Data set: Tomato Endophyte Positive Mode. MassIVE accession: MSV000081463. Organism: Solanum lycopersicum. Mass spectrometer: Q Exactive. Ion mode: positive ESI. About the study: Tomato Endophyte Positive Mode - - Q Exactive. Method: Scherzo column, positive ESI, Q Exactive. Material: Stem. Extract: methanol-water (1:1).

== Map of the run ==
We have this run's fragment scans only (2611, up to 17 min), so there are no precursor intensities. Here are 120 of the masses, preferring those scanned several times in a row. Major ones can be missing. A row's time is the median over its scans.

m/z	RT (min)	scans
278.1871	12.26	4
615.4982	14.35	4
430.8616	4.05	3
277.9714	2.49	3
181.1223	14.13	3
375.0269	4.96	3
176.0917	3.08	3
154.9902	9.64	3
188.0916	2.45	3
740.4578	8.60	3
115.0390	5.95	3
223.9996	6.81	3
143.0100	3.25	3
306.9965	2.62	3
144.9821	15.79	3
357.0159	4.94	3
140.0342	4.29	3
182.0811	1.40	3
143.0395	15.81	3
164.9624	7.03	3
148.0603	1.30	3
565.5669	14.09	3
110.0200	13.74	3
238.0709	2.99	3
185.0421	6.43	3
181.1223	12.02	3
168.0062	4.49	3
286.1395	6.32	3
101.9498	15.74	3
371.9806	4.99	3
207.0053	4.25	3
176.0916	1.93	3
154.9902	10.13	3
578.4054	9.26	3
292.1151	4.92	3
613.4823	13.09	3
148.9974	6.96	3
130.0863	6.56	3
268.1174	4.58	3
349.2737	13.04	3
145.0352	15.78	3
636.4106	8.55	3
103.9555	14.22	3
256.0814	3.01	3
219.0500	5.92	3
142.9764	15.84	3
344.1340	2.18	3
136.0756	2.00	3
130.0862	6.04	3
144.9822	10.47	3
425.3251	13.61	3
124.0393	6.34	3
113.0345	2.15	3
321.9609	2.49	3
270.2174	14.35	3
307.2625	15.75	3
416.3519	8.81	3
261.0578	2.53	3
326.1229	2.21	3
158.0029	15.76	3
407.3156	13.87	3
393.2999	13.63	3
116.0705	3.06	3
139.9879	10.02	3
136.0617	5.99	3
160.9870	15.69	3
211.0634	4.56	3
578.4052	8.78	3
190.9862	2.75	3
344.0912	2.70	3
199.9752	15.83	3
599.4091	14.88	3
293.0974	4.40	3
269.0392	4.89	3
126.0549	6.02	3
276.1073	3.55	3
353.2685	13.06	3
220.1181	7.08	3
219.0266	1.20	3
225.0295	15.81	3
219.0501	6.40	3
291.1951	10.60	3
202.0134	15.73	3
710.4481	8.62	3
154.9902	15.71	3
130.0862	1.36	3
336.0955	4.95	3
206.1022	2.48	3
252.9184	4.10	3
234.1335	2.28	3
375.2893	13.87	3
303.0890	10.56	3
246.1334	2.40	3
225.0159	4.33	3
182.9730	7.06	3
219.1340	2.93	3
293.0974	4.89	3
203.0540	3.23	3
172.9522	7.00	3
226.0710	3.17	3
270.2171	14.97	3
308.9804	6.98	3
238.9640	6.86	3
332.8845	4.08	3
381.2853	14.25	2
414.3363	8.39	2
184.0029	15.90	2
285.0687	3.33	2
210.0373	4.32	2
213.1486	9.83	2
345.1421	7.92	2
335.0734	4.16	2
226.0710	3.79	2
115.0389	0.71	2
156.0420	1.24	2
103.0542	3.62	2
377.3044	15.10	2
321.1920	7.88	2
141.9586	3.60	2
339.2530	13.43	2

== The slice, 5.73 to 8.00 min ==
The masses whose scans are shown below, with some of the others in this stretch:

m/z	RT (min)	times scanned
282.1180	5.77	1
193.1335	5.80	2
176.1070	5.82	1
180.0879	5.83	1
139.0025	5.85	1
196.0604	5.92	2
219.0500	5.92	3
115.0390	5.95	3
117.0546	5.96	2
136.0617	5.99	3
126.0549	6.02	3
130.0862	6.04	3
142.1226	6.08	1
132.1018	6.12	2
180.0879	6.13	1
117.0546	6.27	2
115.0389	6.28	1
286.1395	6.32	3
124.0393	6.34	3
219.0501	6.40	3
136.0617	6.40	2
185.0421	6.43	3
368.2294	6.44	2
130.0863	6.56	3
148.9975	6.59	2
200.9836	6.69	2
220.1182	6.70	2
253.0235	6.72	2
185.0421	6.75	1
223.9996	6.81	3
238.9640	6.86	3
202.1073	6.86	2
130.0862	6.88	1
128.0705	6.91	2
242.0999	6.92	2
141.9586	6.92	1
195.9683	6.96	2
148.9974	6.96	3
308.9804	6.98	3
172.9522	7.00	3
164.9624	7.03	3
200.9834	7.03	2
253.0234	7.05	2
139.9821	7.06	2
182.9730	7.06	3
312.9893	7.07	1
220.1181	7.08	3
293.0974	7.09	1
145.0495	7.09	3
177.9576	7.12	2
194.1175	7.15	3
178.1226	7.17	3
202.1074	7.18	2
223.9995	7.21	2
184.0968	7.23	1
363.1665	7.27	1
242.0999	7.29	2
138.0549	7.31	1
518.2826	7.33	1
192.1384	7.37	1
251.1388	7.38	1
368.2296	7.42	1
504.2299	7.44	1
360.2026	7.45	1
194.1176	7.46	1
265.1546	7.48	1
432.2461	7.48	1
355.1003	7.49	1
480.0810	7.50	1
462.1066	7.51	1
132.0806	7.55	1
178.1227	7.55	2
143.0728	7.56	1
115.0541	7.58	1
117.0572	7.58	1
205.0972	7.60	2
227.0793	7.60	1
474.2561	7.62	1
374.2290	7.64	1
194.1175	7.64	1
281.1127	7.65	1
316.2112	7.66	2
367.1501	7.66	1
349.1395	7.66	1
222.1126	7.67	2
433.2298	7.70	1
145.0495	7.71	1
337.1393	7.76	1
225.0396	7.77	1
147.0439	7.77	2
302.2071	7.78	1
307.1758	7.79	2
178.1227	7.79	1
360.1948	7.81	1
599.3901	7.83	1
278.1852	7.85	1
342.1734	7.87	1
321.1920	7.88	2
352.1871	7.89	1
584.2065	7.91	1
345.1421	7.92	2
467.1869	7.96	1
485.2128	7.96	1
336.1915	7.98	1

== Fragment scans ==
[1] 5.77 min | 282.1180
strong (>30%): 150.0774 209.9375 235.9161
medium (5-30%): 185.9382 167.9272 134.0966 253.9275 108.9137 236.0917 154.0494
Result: Best ion formula, uncertain: C11H16N5O4+. This scan alone may not settle the call. Much of the strong signal is not assigned to this ion.

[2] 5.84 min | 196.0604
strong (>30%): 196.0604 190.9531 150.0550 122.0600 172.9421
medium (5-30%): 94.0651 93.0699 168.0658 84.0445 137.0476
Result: Composition C9H10NO4+; not identified further. Confidence 1.00.
Assigned peaks: 84.0445 = C4H6NO+; 93.0699 = C7H9+; 94.0651 = C6H8N+; 122.0600 = C7H8NO+ (C2H2O3 lost); 137.0476 = C7H7NO2+•; 150.0550 = C8H8NO2+ (CH2O2 lost); 168.0658 = C8H10NO3+ (CO lost); 196.0604 = C9H10NO4+ (precursor)

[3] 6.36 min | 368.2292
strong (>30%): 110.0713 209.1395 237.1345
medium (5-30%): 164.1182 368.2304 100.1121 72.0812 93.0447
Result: Ion C17H30N5O4+, likely [M+H]+ of C17H29N5O4; structure open. Confidence 0.95.
Ranked candidates for C17H29N5O4 [M+H]+: 0.17 CCC(C)C(NC(=O)C(NC(=O)C(N)Cc1cnc[nH]1)C(C)C)C(=O)O; 0.06 CC(C)CC(NC(=O)C(NC(=O)C(N)Cc1cnc[nH]1)C(C)C)C(=O)O; 0.77 something else
Assigned peaks: 72.0812 = C4H10N+; 93.0447 = C5H5N2+; 100.1121 = C6H14N+; 110.0713 = C5H8N3+; 164.1182 = C9H14N3+; 209.1395 = C10H17N4O+; 237.1345 = C11H17N4O2+; 368.2304 = C17H30N5O4+ (precursor)

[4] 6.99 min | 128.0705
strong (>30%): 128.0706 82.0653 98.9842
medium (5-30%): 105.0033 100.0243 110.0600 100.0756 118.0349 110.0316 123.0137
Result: Composition C6H10NO2+; not identified further. Confidence 0.97.
Assigned peaks: 82.0653 = C5H8N+ (CH2O2 lost); 100.0756 = C5H10NO+ (CO lost); 110.0600 = C6H8NO+ (H2O lost); 128.0706 = C6H10NO2+ (precursor)

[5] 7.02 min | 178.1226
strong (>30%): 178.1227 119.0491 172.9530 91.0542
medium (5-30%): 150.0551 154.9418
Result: Composition C11H16NO+; not identified further. Confidence 1.00.
Ranked candidates for C11H16NO [M]+: 0.25 (2-formylphenyl)methyl-trimethylazanium, C[N+](C)(C)Cc1ccccc1C=O; 0.06 [(E)-2-(4-hydroxyphenyl)ethenyl]-trimethylazanium, C[N+](C)(C)C=Cc1ccc(O)cc1; 0.05 trimethyl(phenacyl)azanium, C[N+](C)(C)CC(=O)c1ccccc1; 0.04 trimethyl-(4-methylbenzoyl)azanium, Cc1ccc(C(=O)[N+](C)(C)C)cc1; 0.60 something else
Assigned peaks: 91.0542 = C7H7+ (C4H9NO lost); 119.0491 = C8H7O+ (C3H9N lost); 178.1227 = C11H16NO+ (precursor)

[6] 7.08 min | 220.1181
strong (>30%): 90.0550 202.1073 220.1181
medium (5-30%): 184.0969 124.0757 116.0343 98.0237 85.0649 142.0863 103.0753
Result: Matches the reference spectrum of pantothenic acid. Formula C9H17NO5, ion [M+H]+, structure CC(C)(CO)C(O)C(=O)NCCC(=O)O.
Assigned peaks: 85.0649 = C5H9O+; 90.0550 = C3H8NO2+; 98.0237 = C4H4NO2+; 103.0753 = C5H11O2+ from *C(O)C(C)(C)CO; 116.0343 = C4H6NO3+ from *C(=O)NCCC(=O)O; 124.0757 = C7H10NO+; 142.0863 = C7H12NO2+ (C2H6O3 lost); 184.0969 = C9H14NO3+ (2 H2O lost); 202.1073 = C9H16NO4+ (H2O lost); 220.1181 = C9H18NO5+ (precursor)

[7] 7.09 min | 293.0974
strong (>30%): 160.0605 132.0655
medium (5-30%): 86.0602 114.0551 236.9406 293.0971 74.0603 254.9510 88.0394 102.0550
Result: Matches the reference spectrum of EDTA. Formula C10H16N2O8, ion [M+H]+, structure O=C(O)CN(CCN(CC(=O)O)CC(=O)O)CC(=O)O.
Assigned peaks: 74.0603 = C3H8NO+; 86.0602 = C4H8NO+; 88.0394 = C3H6NO2+; 102.0550 = C4H8NO2+; 114.0551 = C5H8NO2+; 132.0655 = C5H10NO3+; 160.0605 = C6H10NO4+ from *CCN(CC(=O)O)CC(=O)O; 293.0971 = C10H17N2O8+ (precursor)

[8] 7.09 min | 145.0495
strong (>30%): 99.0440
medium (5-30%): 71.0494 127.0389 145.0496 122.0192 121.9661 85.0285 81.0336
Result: Composition C6H9O4+; not identified further. Confidence 1.00.
Assigned peaks: 71.0494 = C4H7O+ (C2H2O3 lost); 81.0336 = C5H5O+ (CH2O2 + H2O lost); 85.0285 = C4H5O2+ (C2H4O2 lost); 99.0440 = C5H7O2+ (CH2O2 lost); 127.0389 = C6H7O3+ (H2O lost); 145.0496 = C6H9O4+ (precursor)

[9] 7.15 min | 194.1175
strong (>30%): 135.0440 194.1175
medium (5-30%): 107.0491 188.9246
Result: Composition C11H16NO2+; not identified further. Confidence 0.99.
Assigned peaks: 107.0491 = C7H7O+ (C4H9NO lost); 135.0440 = C8H7O2+ (C3H9N lost); 194.1175 = C11H16NO2+ (precursor)

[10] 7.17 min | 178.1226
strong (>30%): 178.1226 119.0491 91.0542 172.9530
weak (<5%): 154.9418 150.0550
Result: Composition C11H16NO+; not identified further. Confidence 1.00.
Ranked candidates for C11H16NO [M]+: 0.25 (2-formylphenyl)methyl-trimethylazanium, C[N+](C)(C)Cc1ccccc1C=O; 0.06 [(E)-2-(4-hydroxyphenyl)ethenyl]-trimethylazanium, C[N+](C)(C)C=Cc1ccc(O)cc1; 0.05 trimethyl(phenacyl)azanium, C[N+](C)(C)CC(=O)c1ccccc1; 0.04 trimethyl-(4-methylbenzoyl)azanium, Cc1ccc(C(=O)[N+](C)(C)C)cc1; 0.60 something else
Assigned peaks: 91.0542 = C7H7+ (C4H9NO lost); 119.0491 = C8H7O+ (C3H9N lost); 178.1226 = C11H16NO+ (precursor)

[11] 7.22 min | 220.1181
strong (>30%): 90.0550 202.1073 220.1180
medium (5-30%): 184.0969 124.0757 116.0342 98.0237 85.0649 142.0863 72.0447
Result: [M+H]+, C9H17NO5, CC(C)(CO)C(O)C(=O)NCCC(=O)O, pantothenic acid [level 2].
Assigned peaks: 72.0447 = C3H6NO+; 85.0649 = C5H9O+; 90.0550 = C3H8NO2+; 98.0237 = C4H4NO2+; 116.0342 = C4H6NO3+ from *C(=O)NCCC(=O)O; 124.0757 = C7H10NO+; 142.0863 = C7H12NO2+ (C2H6O3 lost); 184.0969 = C9H14NO3+ (2 H2O lost); 202.1073 = C9H16NO4+ (H2O lost); 220.1180 = C9H18NO5+ (precursor)

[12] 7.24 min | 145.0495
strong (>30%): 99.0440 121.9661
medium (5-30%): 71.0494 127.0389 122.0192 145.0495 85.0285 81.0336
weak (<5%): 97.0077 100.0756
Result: Composition C6H9O4+; not identified further. Confidence 1.00.
Assigned peaks: 71.0494 = C4H7O+ (C2H2O3 lost); 81.0336 = C5H5O+ (CH2O2 + H2O lost); 85.0285 = C4H5O2+ (C2H4O2 lost); 99.0440 = C5H7O2+ (CH2O2 lost); 127.0389 = C6H7O3+ (H2O lost); 145.0495 = C6H9O4+ (precursor)

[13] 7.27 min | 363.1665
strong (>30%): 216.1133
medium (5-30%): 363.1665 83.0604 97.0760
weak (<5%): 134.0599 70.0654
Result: Ion C17H23N4O5+, likely [M+H]+ of C17H22N4O5; structure open. Confidence 0.80.
Assigned peaks: 83.0604 = C4H7N2+; 97.0760 = C5H9N2+; 134.0599 = C8H8NO+; 216.1133 = C12H14N3O+; 363.1665 = C17H23N4O5+ (precursor)

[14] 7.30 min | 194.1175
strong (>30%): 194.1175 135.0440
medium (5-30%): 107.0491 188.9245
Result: Composition C11H16NO2+; not identified further. Confidence 0.99.
Assigned peaks: 107.0491 = C7H7O+ (C4H9NO lost); 135.0440 = C8H7O2+ (C3H9N lost); 194.1175 = C11H16NO2+ (precursor)

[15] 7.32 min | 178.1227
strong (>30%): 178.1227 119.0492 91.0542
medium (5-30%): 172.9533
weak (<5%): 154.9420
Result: Composition C11H16NO+; not identified further. Confidence 1.00.
Assigned peaks: 91.0542 = C7H7+ (C4H9NO lost); 119.0492 = C8H7O+ (C3H9N lost); 178.1227 = C11H16NO+ (precursor)

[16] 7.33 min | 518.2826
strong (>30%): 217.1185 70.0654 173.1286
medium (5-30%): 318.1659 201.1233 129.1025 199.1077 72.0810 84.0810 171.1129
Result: Ion C22H40N5O9+, likely [M+H]+ of C22H39N5O9; structure open. Confidence 0.97.
Assigned peaks: 70.0654 = C4H8N+; 72.0810 = C4H10N+; 84.0810 = C5H10N+; 129.1025 = C6H13N2O+; 171.1129 = C8H15N2O2+; 173.1286 = C8H17N2O2+; 199.1077 = C9H15N2O3+; 201.1233 = C9H17N2O3+; 217.1185 = C9H17N2O4+; 318.1659 = C13H24N3O6+

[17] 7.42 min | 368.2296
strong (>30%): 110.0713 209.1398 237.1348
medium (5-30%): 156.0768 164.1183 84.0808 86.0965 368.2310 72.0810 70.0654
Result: Ion C17H30N5O4+, likely [M+H]+ of C17H29N5O4; structure open. Confidence 0.98.
Ranked candidates for C17H29N5O4 [M+H]+: 0.17 CCC(C)C(NC(=O)C(NC(=O)C(N)Cc1cnc[nH]1)C(C)C)C(=O)O; 0.06 CC(C)CC(NC(=O)C(NC(=O)C(N)Cc1cnc[nH]1)C(C)C)C(=O)O; 0.77 something else
Assigned peaks: 70.0654 = C4H8N+; 72.0810 = C4H10N+; 84.0808 = C5H10N+; 86.0965 = C5H12N+; 110.0713 = C5H8N3+; 156.0768 = C6H10N3O2+; 164.1183 = C9H14N3+; 209.1398 = C10H17N4O+; 237.1348 = C11H17N4O2+; 368.2310 = C17H30N5O4+ (precursor)

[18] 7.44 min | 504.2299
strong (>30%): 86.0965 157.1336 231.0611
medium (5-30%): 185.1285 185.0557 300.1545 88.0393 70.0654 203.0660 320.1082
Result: Ion C20H34N5O10+, likely [M+H]+ of C20H33N5O10; structure open. Confidence 0.99.
Ranked candidates for C20H33N5O10 [M+H]+: 0.12 CC(C)CC(NC(=O)C(C)N)C(=O)NC(CC(=O)O)C(=O)NC(CC(=O)O)C(=O)NC(C)C(=O)O (in silico); 0.88 something else
Assigned peaks: 70.0654 = C4H8N+; 86.0965 = C5H12N+; 88.0393 = C3H6NO2+; 157.1336 = C8H17N2O+; 185.0557 = C7H9N2O4+; 185.1285 = C9H17N2O2+; 203.0660 = C7H11N2O5+; 231.0611 = C8H11N2O6+; 300.1545 = C13H22N3O5+; 320.1082 = C11H18N3O8+

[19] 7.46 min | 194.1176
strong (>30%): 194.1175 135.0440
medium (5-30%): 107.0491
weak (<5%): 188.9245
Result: Composition C11H16NO2+; not identified further. Confidence 0.99.
Assigned peaks: 107.0491 = C7H7O+ (C4H9NO lost); 135.0440 = C8H7O2+ (C3H9N lost); 194.1175 = C11H16NO2+ (precursor)

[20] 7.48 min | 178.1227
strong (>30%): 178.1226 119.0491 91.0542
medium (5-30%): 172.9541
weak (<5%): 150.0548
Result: Composition C11H16NO+; not identified further. Confidence 1.00.
Ranked candidates for C11H16NO [M]+: 0.12 [(E)-2-(4-hydroxyphenyl)ethenyl]-trimethylazanium, C[N+](C)(C)C=Cc1ccc(O)cc1; 0.10 trimethyl(phenacyl)azanium, C[N+](C)(C)CC(=O)c1ccccc1; 0.06 trimethyl-(4-methylbenzoyl)azanium, Cc1ccc(C(=O)[N+](C)(C)C)cc1; 0.05 (2-formylphenyl)methyl-trimethylazanium, C[N+](C)(C)Cc1ccccc1C=O; 0.67 something else
Assigned peaks: 91.0542 = C7H7+ (C4H9NO lost); 119.0491 = C8H7O+ (C3H9N lost); 178.1226 = C11H16NO+ (precursor)

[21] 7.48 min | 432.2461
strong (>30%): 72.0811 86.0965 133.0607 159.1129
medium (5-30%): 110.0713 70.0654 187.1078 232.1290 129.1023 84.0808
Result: By mass alone: 159.1129 C7H15N2O2+, 129.1023 C6H13N2O+, 110.0713 C5H8N3+, 86.0965 C5H12N+, 84.0808 C5H10N+, 72.0811 C4H10N+, 70.0654 C4H8N+. Often a marker: 110.0713 (histidine immonium), 86.0965 (leucine or isoleucine immonium), 70.0654 (proline immonium); isomers are possible.

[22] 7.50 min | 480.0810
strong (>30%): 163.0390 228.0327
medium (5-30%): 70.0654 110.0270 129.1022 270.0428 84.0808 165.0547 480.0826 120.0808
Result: By mass alone: 129.1022 C6H13N2O+, 120.0808 C8H10N+, 84.0808 C5H10N+, 70.0654 C4H8N+. Often a marker: 70.0654 (proline immonium); isomers are possible.

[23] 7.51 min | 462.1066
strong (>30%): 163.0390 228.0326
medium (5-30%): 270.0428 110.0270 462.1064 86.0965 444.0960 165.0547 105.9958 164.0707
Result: Ion C18H24NO11S+, likely [M+H]+ of C18H23NO11S; structure open. Confidence 0.91.
Assigned peaks: 86.0965 = C5H12N+; 105.9958 = C2H4NO2S+; 110.0270 = C2H8NO2S+; 163.0390 = C9H7O3+; 164.0707 = C9H10NO2+; 165.0547 = C9H9O3+; 228.0326 = C9H10NO4S+; 270.0428 = C11H12NO5S+; 444.0960 = C18H22NO10S+ (H2O lost); 462.1064 = C18H24NO11S+ (precursor)

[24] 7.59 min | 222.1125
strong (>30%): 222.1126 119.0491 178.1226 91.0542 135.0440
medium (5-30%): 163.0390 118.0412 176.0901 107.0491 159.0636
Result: Composition C12H16NO3+; not identified further. Confidence 1.00.
Assigned peaks: 91.0542 = C7H7+; 107.0491 = C7H7O+; 118.0412 = C8H6O+•; 119.0491 = C8H7O+; 135.0440 = C8H7O2+ (C4H9NO lost); 163.0390 = C9H7O3+ (C3H9N lost); 178.1226 = C11H16NO+ (CO2 lost); 222.1126 = C12H16NO3+ (precursor)

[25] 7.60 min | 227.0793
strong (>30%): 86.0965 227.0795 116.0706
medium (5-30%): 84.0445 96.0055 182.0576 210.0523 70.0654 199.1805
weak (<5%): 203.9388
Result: Composition C11H12N2NaO2+; not identified further. Confidence 0.98.
Assigned peaks: 70.0654 = C4H8N+; 84.0445 = C4H6NO+; 96.0055 = C2H3NNaO2+; 116.0706 = C5H10NO2+; 182.0576 = C10H9NNaO+ (CH3NO lost); 210.0523 = C11H9NNaO2+ (NH3 lost); 227.0795 = C11H12N2NaO2+ (precursor)

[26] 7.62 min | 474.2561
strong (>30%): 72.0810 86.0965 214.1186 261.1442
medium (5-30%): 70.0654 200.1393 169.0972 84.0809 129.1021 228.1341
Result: Ion C20H36N5O8+, likely [M+H]+ of C20H35N5O8; structure open. Confidence 0.98.
Assigned peaks: 70.0654 = C4H8N+; 72.0810 = C4H10N+; 84.0809 = C5H10N+; 86.0965 = C5H12N+; 129.1021 = C6H13N2O+; 169.0972 = C8H13N2O2+; 200.1393 = C9H18N3O2+; 214.1186 = C9H16N3O3+; 228.1341 = C10H18N3O3+; 261.1442 = C11H21N2O5+

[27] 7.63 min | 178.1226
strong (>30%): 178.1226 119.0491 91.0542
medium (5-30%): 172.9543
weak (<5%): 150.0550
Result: Composition C11H16NO+; not identified further. Confidence 1.00.
Ranked candidates for C11H16NO [M]+: 0.12 [(E)-2-(4-hydroxyphenyl)ethenyl]-trimethylazanium, C[N+](C)(C)C=Cc1ccc(O)cc1; 0.10 trimethyl(phenacyl)azanium, C[N+](C)(C)CC(=O)c1ccccc1; 0.06 trimethyl-(4-methylbenzoyl)azanium, Cc1ccc(C(=O)[N+](C)(C)C)cc1; 0.05 (2-formylphenyl)methyl-trimethylazanium, C[N+](C)(C)Cc1ccccc1C=O; 0.67 something else
Assigned peaks: 91.0542 = C7H7+ (C4H9NO lost); 119.0491 = C8H7O+ (C3H9N lost); 178.1226 = C11H16NO+ (precursor)

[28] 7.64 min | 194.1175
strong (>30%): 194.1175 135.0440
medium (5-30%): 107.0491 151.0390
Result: Composition C11H16NO2+; not identified further. Confidence 0.99.
Assigned peaks: 107.0491 = C7H7O+ (C4H9NO lost); 135.0440 = C8H7O2+ (C3H9N lost); 194.1175 = C11H16NO2+ (precursor)

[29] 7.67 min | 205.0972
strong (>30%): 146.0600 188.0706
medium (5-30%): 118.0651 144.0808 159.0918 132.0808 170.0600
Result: Neutral formula C11H12N2O2 ([M+H]+); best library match Tryptophan, SMILES NC(Cc1c[nH]c2ccccc12)C(=O)O. Ambiguous: O=C(O)CNCc1c[nH]c2ccccc12 fits too.
Assigned peaks: 118.0651 = C8H8N+ (C3H5NO2 lost); 132.0808 = C9H10N+ (C2H3NO2 lost); 144.0808 = C10H10N+ (CH3NO2 lost); 146.0600 = C9H8NO+ (C2H5NO lost); 159.0918 = C10H11N2+ (CH2O2 lost); 170.0600 = C11H8NO+ (H2O + NH3 lost); 188.0706 = C11H10NO2+ (NH3 lost)

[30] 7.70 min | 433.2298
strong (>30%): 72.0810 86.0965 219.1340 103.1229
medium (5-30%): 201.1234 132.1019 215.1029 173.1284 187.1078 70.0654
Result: By mass alone: 132.1019 C6H14NO2+, 103.1229 C5H15N2+, 86.0965 C5H12N+, 72.0810 C4H10N+, 70.0654 C4H8N+. Often a marker: 86.0965 (leucine or isoleucine immonium), 70.0654 (proline immonium); isomers are possible. Candidate ion formulas, none certain: C18H33N4O8+, score 0.37.

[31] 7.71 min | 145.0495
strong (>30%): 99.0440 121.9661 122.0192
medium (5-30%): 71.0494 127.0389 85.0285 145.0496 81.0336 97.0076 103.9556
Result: Composition C6H9O4+; not identified further. Confidence 1.00.
Assigned peaks: 71.0494 = C4H7O+ (C2H2O3 lost); 81.0336 = C5H5O+ (CH2O2 + H2O lost); 85.0285 = C4H5O2+ (C2H4O2 lost); 99.0440 = C5H7O2+ (CH2O2 lost); 127.0389 = C6H7O3+ (H2O lost); 145.0496 = C6H9O4+ (precursor)

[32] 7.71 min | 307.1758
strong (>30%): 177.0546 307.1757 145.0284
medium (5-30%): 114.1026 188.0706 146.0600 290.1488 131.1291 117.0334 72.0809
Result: Level 3: C15H22N4O3 | [M+H]+ | Feruloyl agmatine or isomer | COc1cc(C=CC(=O)NCCCCN=C(N)N)ccc1O.
Assigned peaks: 72.0809 = C4H10N+; 114.1026 = C5H12N3+; 131.1291 = C5H15N4+; 145.0284 = C9H5O2+; 177.0546 = C10H9O3+; 307.1757 = C15H23N4O3+ (precursor)

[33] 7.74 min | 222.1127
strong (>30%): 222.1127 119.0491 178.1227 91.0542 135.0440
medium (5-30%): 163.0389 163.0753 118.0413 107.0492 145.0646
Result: Composition C12H16NO3+; not identified further. Confidence 1.00.
Assigned peaks: 91.0542 = C7H7+; 107.0492 = C7H7O+; 118.0413 = C8H6O+•; 119.0491 = C8H7O+; 135.0440 = C8H7O2+ (C4H9NO lost); 145.0646 = C10H9O+ (C2H7NO2 lost); 163.0389 = C9H7O3+ (C3H9N lost); 163.0753 = C10H11O2+ (C2H5NO lost); 178.1227 = C11H16NO+ (CO2 lost); 222.1127 = C12H16NO3+ (precursor)

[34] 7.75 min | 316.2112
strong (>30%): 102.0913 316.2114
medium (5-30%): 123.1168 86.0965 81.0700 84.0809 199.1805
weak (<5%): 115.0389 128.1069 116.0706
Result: Ion C16H30NO5+, likely [M+H]+ of C16H29NO5; structure open. Confidence 0.96.
Ranked candidates for C16H29NO5 [M+H]+: 0.10 COC(=O)CCC(=O)OCCN1C(C)(C)CC(O)CC1(C)C; 0.04 CC1(C)CC(OC(=O)CCCC(=O)O)CC(C)(C)N1CCO (in silico); 0.04 COC(=O)CCC(=O)OC1CC(C)(C)N(CCO)C(C)(C)C1 (in silico); 0.82 something else
Assigned peaks: 81.0700 = C6H9+; 84.0809 = C5H10N+; 86.0965 = C5H12N+; 102.0913 = C5H12NO+; 115.0389 = C5H7O3+; 123.1168 = C9H15+; 128.1069 = C7H14NO+; 316.2114 = C16H30NO5+ (precursor)

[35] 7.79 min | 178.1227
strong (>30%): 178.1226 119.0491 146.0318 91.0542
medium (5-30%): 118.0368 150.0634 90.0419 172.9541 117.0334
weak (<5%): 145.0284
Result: Composition C11H16NO+; not identified further. Confidence 0.97.
Ranked candidates for C11H16NO [M]+: 0.21 trimethyl-(4-methylbenzoyl)azanium, Cc1ccc(C(=O)[N+](C)(C)C)cc1; 0.17 (2-formylphenyl)methyl-trimethylazanium, C[N+](C)(C)Cc1ccccc1C=O; 0.09 [(E)-2-(4-hydroxyphenyl)ethenyl]-trimethylazanium, C[N+](C)(C)C=Cc1ccc(O)cc1; 0.06 (4-formylphenyl)methyl-trimethylazanium, C[N+](C)(C)Cc1ccc(C=O)cc1; 0.05 trimethyl(phenacyl)azanium, C[N+](C)(C)CC(=O)c1ccccc1; 0.42 something else
Assigned peaks: 91.0542 = C7H7+ (C4H9NO lost); 119.0491 = C8H7O+ (C3H9N lost); 178.1226 = C11H16NO+ (precursor)

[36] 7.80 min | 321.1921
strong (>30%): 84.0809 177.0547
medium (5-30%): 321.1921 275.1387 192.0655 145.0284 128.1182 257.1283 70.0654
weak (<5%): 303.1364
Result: Ion C16H25N4O3+, likely [M+H]+ of C16H24N4O3; structure open. Confidence 0.89.
Ranked candidates for C16H24N4O3 [M+H]+: 0.13 CNC(=N)NCCCCNC(=O)C=Cc1ccc(O)c(OC)c1 (in silico); 0.06 COc1cc(C=CC(=O)NCCCCCNC(=N)N)ccc1O (in silico); 0.04 CNCCCCN=C(N)NC(=O)C=Cc1ccc(O)c(OC)c1; 0.77 something else
Assigned peaks: 70.0654 = C4H8N+; 84.0809 = C5H10N+; 128.1182 = C6H14N3+; 145.0284 = C9H5O2+; 177.0547 = C10H9O3+; 192.0655 = C10H10NO3+; 257.1283 = C15H17N2O2+; 275.1387 = C15H19N2O3+ (CH6N2 lost); 321.1921 = C16H25N4O3+ (precursor)

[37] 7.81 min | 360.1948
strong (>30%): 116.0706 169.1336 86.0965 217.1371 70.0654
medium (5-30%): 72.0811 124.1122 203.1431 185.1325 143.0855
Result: Ion C16H30N3O4S+, likely [M+H]+ of C16H29N3O4S; structure open. Confidence 0.93.
Ranked candidates for C16H29N3O4S [M+H]+: 0.13 Leu-Met-Pro, CSCCC(NC(=O)C(N)CC(C)C)C(=O)N1CCCC1C(=O)O; 0.87 something else
Assigned peaks: 70.0654 = C4H8N+; 72.0811 = C4H10N+; 86.0965 = C5H12N+; 116.0706 = C5H10NO2+; 124.1122 = C8H14N+; 143.0855 = C11H11+; 169.1336 = C9H17N2O+; 185.1325 = C14H17+; 203.1431 = C14H19O+; 217.1371 = C10H21N2OS+

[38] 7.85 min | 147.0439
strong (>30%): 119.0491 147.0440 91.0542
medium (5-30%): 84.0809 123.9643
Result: Composition C9H7O2+; not identified further. Confidence 1.00.
Assigned peaks: 91.0542 = C7H7+ (C2O2 lost); 119.0491 = C8H7O+ (CO lost); 147.0440 = C9H7O2+ (precursor)

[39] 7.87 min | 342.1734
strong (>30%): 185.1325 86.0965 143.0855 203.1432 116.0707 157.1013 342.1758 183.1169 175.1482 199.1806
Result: Best ion formula, uncertain: C17H28NO4S+. Confidence 0.54.
Assigned peaks: 86.0965 = C5H12N+; 116.0707 = C5H10NO2+; 143.0855 = C11H11+; 157.1013 = C12H13+; 175.1482 = C13H19+; 183.1169 = C14H15+; 185.1325 = C14H17+; 203.1432 = C14H19O+; 342.1758 = C17H28NO4S+ (precursor)

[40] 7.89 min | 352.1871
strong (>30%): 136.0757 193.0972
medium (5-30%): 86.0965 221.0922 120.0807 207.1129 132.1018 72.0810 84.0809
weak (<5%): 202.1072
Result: Ion C17H26N3O5+, likely [M+H]+ of C17H25N3O5; structure open. Confidence 0.95.
Ranked candidates for C17H25N3O5 [M+H]+: 0.11 Gly-Tyr-Ile, CCC(C)C(NC(=O)C(Cc1ccc(O)cc1)NC(=O)CN)C(=O)O; 0.10 Gly-Tyr-Leu, CC(C)CC(NC(=O)C(Cc1ccc(O)cc1)NC(=O)CN)C(=O)O; 0.79 something else
Assigned peaks: 72.0810 = C4H10N+; 84.0809 = C5H10N+; 86.0965 = C5H12N+; 120.0807 = C8H10N+; 132.1018 = C6H14NO2+; 136.0757 = C8H10NO+; 193.0972 = C10H13N2O2+; 202.1072 = C9H16NO4+; 207.1129 = C11H15N2O2+; 221.0922 = C11H13N2O3+

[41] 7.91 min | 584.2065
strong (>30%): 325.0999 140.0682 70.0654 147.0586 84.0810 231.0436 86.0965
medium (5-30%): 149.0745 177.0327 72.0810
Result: Best ion formula, uncertain: C21H38N5O10S2+. Confidence 0.59.
Ranked candidates for C21H37N5O10S2 [M+H]+: 0.20 CC(C)(CO)C(O)C(=O)NCCC(=O)NCCSSCC(NC(=O)CCC(N)C(=O)O)C(=O)NCC(=O)O (in silico); 0.80 something else
Assigned peaks: 70.0654 = C4H8N+; 72.0810 = C4H10N+; 84.0810 = C5H10N+; 86.0965 = C5H12N+; 147.0586 = C5H11N2OS+; 149.0745 = C5H13N2OS+

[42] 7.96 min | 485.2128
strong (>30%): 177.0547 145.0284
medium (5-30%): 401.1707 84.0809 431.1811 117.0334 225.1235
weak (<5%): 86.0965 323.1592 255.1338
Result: Ion C22H33N2O10+, likely [M+H]+ of C22H32N2O10; structure open. Confidence 0.94.
Assigned peaks: 84.0809 = C5H10N+; 86.0965 = C5H12N+; 117.0334 = C8H5O+; 145.0284 = C9H5O2+; 177.0547 = C10H9O3+; 225.1235 = C11H17N2O3+; 401.1707 = C21H25N2O6+; 431.1811 = C22H27N2O7+ (3 H2O lost)

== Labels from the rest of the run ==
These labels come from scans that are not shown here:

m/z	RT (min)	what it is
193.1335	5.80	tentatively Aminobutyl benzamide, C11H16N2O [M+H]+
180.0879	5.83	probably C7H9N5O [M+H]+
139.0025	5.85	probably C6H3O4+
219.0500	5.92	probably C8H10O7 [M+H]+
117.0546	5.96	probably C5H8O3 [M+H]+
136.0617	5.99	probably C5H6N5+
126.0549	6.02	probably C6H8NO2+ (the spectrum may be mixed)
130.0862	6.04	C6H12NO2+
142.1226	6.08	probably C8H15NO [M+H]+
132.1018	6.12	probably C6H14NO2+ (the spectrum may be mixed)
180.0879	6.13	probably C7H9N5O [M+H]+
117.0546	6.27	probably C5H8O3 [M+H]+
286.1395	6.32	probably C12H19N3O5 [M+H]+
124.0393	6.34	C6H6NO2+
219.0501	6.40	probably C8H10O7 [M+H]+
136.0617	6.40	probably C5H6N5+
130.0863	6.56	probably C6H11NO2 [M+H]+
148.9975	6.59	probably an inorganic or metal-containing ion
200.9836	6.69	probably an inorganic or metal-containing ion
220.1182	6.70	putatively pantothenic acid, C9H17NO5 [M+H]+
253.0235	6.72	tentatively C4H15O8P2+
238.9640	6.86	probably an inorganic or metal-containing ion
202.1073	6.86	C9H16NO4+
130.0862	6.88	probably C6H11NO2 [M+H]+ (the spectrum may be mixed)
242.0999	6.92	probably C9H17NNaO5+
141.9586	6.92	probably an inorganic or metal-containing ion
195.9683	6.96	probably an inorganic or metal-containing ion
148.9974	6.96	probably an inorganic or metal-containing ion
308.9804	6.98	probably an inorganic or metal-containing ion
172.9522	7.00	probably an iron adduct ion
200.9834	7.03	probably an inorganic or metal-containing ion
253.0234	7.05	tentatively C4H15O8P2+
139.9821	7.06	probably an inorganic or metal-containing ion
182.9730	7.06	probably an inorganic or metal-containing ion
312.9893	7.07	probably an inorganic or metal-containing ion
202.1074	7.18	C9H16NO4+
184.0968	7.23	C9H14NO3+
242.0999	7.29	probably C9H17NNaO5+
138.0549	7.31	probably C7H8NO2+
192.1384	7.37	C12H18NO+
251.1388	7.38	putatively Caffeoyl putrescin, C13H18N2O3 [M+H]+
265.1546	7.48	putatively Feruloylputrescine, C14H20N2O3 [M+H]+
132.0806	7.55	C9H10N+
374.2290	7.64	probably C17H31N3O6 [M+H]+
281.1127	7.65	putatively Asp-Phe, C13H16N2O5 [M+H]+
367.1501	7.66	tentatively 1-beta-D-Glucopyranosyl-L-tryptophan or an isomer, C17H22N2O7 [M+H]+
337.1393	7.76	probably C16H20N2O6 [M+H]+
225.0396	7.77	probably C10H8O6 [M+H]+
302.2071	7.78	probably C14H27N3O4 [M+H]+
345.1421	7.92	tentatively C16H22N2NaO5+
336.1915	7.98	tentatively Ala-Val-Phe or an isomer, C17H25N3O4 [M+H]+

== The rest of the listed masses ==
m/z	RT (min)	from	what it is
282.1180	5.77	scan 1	tentatively C11H16N5O4+ (the spectrum may be mixed)
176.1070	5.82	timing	probably [M+H-NH3]+ of the molecule that gives 193.1335 (tentatively Aminobutyl benzamide)
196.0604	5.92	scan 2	C9H10NO4+
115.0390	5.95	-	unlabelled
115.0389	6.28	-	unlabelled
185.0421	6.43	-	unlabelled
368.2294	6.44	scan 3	probably C17H29N5O4 [M+H]+
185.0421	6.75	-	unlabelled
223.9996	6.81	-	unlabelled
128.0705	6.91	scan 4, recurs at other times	C6H10NO2+ (perhaps background, or a peak's tail)
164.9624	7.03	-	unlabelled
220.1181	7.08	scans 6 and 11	putatively pantothenic acid, C9H17NO5 [M+H]+
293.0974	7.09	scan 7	putatively EDTA, C10H16N2O8 [M+H]+, usually a lab contaminant
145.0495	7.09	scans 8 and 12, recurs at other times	C6H9O4+ (perhaps background, or a peak's tail)
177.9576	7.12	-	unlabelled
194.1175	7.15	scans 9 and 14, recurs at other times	C11H16NO2+ (perhaps background, or a peak's tail)
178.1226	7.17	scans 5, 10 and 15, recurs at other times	C11H16NO+ (perhaps background, or a peak's tail)
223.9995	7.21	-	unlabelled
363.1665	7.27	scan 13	probably C17H22N4O5 [M+H]+
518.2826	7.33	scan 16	probably C22H39N5O9 [M+H]+
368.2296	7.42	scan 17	probably C17H29N5O4 [M+H]+
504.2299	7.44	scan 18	probably C20H33N5O10 [M+H]+
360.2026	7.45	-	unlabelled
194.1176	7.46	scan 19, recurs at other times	C11H16NO2+ (perhaps background, or a peak's tail)
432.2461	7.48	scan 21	unlabelled
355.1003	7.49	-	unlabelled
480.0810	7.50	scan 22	unlabelled
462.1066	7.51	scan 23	probably C18H23NO11S [M+H]+
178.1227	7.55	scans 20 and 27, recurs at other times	C11H16NO+ (perhaps background, or a peak's tail)
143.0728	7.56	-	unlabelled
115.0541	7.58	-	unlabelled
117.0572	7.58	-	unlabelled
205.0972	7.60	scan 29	putatively Tryptophan or an isomer, C11H12N2O2 [M+H]+
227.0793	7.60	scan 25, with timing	probably [M+Na]+ of the molecule that gives 205.0972 (putatively Tryptophan or an isomer)
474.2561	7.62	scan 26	probably C20H35N5O8 [M+H]+
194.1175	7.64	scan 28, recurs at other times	C11H16NO2+ (perhaps background, or a peak's tail)
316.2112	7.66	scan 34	probably C16H29NO5 [M+H]+
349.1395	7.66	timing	probably [M+H-H2O]+ of the molecule that gives 367.1501 (tentatively 1-beta-D-Glucopyranosyl-L-tryptophan or an isomer)
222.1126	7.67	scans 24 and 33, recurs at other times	C12H16NO3+ (perhaps background, or a peak's tail)
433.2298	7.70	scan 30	unlabelled
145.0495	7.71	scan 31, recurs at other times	C6H9O4+ (perhaps background, or a peak's tail)
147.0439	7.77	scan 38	C9H7O2+
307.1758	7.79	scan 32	tentatively Feruloyl agmatine or an isomer, C15H22N4O3 [M+H]+
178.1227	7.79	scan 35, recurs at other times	C11H16NO+ (perhaps background, or a peak's tail)
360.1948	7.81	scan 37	probably C16H29N3O4S [M+H]+
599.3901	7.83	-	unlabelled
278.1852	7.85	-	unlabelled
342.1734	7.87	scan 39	tentatively C17H28NO4S+
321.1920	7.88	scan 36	probably C16H24N4O3 [M+H]+
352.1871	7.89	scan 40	probably C17H25N3O5 [M+H]+
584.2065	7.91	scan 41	tentatively C21H38N5O10S2+
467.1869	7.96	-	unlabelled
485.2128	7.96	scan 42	probably C22H32N2O10 [M+H]+

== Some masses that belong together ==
- At 5.80 min, 2 masses probably come from one molecule, tentatively Aminobutyl benzamide (C11H16N2O): 193.1335 [M+H]+ and 176.1070 [M+H-NH3]+.
- At 7.60 min, 2 masses probably come from one molecule, putatively Tryptophan or an isomer (C11H12N2O2): 205.0972 [M+H]+ and 227.0793 [M+Na]+.
- At 7.66 min, 2 masses probably come from one molecule, tentatively 1-beta-D-Glucopyranosyl-L-tryptophan or an isomer (C17H22N2O7): 367.1501 [M+H]+ and 349.1395 [M+H-H2O]+.